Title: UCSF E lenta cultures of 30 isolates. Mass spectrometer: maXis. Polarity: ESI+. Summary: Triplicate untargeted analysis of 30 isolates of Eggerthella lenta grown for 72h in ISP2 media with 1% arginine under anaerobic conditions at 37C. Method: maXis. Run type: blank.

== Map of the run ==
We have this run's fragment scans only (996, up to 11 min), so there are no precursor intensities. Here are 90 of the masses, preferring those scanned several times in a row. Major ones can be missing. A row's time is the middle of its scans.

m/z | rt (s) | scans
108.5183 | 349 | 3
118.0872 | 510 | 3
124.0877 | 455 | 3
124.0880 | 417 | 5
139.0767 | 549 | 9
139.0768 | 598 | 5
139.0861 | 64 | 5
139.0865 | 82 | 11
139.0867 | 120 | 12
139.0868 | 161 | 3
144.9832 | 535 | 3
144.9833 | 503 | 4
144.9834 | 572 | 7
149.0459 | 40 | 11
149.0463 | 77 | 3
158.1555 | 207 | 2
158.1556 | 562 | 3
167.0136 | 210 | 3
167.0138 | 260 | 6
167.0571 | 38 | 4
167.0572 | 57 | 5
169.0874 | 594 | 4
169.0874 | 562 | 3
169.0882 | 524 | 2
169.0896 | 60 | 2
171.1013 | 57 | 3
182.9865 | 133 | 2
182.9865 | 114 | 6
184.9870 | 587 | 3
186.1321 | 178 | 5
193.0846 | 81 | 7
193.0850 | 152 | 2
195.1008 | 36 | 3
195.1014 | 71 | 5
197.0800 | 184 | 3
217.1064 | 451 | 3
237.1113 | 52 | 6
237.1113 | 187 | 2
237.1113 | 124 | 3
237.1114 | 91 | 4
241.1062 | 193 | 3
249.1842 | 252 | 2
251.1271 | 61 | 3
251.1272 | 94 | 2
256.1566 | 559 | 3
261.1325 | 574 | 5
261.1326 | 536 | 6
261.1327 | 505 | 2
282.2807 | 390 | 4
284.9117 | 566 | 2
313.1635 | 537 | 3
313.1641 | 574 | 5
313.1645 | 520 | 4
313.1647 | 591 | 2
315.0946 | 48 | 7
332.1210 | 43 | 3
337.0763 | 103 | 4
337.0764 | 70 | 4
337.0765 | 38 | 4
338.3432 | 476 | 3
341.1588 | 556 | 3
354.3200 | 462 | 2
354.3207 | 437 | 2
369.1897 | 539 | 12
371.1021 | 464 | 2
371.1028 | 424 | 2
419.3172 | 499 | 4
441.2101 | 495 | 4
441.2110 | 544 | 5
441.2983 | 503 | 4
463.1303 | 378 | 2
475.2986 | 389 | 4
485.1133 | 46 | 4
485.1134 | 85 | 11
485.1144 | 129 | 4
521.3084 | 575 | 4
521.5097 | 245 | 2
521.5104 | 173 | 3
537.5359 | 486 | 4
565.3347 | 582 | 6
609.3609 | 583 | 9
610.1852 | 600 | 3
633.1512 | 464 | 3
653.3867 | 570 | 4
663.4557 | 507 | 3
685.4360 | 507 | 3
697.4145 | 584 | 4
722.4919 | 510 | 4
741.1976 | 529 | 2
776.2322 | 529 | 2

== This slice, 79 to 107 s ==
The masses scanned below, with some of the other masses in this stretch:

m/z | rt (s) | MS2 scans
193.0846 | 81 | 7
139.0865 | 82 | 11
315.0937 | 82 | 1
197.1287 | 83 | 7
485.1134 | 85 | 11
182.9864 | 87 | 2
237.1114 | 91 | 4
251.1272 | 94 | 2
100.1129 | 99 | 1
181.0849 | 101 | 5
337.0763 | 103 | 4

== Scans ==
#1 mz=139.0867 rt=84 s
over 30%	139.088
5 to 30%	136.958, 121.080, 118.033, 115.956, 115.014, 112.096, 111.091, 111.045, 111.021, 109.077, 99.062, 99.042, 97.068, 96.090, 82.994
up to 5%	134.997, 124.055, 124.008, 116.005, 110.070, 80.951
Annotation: C7H11N2O+; most likely C7H10N2O as [M+H]+. No structure assigned.

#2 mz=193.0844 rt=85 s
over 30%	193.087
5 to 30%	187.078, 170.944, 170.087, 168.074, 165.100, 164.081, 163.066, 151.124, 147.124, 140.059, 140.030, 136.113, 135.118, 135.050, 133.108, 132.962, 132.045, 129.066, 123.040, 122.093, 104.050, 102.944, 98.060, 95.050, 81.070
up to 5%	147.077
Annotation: Low-mass fragments fit 95.050 C6H7O+, 81.070 C6H9+. No confident formula. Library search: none.

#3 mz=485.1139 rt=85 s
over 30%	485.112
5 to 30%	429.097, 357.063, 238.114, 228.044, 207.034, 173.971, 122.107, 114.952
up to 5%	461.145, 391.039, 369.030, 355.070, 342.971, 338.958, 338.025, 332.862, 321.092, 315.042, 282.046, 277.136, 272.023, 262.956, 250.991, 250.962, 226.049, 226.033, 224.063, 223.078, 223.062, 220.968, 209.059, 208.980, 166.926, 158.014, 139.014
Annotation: Likely siloxane background ion. Confidence 0.64.

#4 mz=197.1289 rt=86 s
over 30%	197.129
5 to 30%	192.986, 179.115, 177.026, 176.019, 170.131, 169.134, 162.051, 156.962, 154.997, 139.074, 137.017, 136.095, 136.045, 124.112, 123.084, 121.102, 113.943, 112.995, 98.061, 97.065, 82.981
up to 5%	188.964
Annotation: Ion formula probably C10H17N2O2+.

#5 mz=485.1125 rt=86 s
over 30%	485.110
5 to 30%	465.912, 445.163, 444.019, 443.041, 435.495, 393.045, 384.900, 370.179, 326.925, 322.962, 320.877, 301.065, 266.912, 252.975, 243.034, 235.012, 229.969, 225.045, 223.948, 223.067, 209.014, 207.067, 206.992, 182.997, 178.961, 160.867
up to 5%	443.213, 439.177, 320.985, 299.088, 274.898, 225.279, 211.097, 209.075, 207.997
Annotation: Ion formula probably C23H21F3N2NaO3S+. Another ion of the same compound would help confirm this. Confidence 0.74.
Annotated peaks: 485.110 precursor; 178.961 C5HF2O3S+

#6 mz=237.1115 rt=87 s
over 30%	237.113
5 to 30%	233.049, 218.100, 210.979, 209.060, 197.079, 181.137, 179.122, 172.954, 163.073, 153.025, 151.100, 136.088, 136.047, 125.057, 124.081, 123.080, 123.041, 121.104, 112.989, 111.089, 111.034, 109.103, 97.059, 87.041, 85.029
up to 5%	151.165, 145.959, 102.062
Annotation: Ion formula probably C13H17O4+. This scan alone may not settle the call. Some main peaks are unassigned, so the spectrum may be mixed.

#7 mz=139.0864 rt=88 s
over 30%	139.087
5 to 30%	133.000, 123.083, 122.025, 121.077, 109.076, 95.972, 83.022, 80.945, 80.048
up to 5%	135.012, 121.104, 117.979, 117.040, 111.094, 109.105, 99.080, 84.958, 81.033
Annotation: C7H11N2O+; most likely C7H10N2O as [M+H]+. No structure assigned.

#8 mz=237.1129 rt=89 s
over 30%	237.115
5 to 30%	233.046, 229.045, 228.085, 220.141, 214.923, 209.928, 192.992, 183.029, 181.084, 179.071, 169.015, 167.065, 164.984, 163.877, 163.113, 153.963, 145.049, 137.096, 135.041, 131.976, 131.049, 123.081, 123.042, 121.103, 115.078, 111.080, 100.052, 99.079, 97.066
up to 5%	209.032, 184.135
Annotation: Losses from the precursor: C2H2O3 to 163.113. Low-mass fragments fit 123.081 C8H11O+, 97.066 C6H9O+. No confident formula. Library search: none.

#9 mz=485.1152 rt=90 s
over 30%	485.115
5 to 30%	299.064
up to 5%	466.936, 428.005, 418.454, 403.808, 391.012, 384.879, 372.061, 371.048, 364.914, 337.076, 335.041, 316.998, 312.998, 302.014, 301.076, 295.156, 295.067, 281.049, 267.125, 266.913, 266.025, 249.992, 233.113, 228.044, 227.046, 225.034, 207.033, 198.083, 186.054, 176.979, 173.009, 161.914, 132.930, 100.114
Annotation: Low-mass fragments fit 173.009 C6H5O6+. No confident formula. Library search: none.

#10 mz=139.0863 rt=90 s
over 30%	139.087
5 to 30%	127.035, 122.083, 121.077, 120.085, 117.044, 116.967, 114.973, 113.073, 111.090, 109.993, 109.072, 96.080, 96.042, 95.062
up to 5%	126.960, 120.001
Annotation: Ion formula probably C7H11N2O+. This scan alone may not settle the call.

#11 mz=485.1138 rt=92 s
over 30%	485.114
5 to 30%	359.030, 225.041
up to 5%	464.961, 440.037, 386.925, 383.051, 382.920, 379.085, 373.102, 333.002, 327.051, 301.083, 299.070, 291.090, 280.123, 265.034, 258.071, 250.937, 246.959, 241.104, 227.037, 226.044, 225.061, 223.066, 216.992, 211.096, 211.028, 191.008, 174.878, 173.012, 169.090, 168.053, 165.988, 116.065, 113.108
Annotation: Likely siloxane background ion. Confidence 0.80.

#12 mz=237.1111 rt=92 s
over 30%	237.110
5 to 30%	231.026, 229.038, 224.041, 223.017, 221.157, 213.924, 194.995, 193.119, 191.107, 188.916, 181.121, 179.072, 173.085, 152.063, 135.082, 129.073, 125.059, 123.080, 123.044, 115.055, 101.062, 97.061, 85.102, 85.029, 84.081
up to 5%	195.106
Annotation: Low-mass fragments fit 115.055 C9H7+, 85.102 C6H13+, 85.029 C4H5O2+, 84.081 C5H10N+. Possible markers: 84.081 (lysine or pipecolate immonium). No confident formula. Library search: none.

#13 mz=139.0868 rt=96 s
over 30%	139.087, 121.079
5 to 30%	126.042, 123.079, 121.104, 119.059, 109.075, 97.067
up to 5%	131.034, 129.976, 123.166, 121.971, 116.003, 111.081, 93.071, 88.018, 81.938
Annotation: Ion formula probably C7H11N2O+.

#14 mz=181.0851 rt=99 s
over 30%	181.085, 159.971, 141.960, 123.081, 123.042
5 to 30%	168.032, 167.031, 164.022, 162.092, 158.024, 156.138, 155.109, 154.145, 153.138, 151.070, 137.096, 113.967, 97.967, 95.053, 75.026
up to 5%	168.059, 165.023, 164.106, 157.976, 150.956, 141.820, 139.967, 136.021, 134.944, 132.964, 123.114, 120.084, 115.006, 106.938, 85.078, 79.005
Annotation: The ion is C10H13O3+. This scan alone may not settle the call.

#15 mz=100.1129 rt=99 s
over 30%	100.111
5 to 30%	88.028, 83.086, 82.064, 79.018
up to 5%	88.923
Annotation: Ion formula probably C6H14N+.

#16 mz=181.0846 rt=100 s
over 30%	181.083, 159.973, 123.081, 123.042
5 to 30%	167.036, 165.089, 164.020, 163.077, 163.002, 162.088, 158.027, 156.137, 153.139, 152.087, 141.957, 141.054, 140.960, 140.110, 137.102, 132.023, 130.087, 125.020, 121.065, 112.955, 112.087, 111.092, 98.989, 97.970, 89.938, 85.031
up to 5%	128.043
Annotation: Low-mass fragments fit 130.087 C6H12NO2+, 111.092 C6H11N2+. No confident formula. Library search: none.

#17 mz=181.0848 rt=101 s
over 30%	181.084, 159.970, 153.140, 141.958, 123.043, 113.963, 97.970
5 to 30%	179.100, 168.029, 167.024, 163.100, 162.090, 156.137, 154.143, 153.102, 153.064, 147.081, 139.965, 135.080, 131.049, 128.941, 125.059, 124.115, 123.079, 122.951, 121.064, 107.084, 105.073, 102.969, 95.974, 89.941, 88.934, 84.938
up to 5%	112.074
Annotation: Losses from the precursor: CH2O2 to 135.080, C2H4O2 to 121.064, C2H2O3 to 107.084. No confident formula. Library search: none.

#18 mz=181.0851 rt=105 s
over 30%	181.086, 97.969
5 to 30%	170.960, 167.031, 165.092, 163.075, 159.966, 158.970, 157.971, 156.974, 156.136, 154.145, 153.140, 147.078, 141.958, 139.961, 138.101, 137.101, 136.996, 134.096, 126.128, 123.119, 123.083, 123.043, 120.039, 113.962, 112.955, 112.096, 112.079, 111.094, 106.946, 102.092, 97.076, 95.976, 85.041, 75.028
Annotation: Ion formula probably C10H13O3+. This scan alone may not settle the call. Some main peaks are unassigned, so the spectrum may be mixed.

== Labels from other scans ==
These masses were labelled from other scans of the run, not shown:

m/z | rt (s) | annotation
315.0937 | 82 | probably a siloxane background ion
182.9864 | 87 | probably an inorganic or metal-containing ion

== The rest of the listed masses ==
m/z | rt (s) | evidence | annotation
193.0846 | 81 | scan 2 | no label
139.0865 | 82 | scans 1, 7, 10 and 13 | probably C7H10N2O [M+H]+
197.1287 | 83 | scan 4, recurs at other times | tentatively C10H17N2O2+ (perhaps background, or a peak's tail)
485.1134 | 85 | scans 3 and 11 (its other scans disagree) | probably a siloxane background ion
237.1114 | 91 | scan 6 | tentatively C13H17O4+ (the spectrum may be mixed)
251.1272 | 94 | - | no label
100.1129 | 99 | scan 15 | tentatively C6H14N+
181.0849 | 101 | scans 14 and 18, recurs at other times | probably C10H13O3+ (perhaps background, or a peak's tail)
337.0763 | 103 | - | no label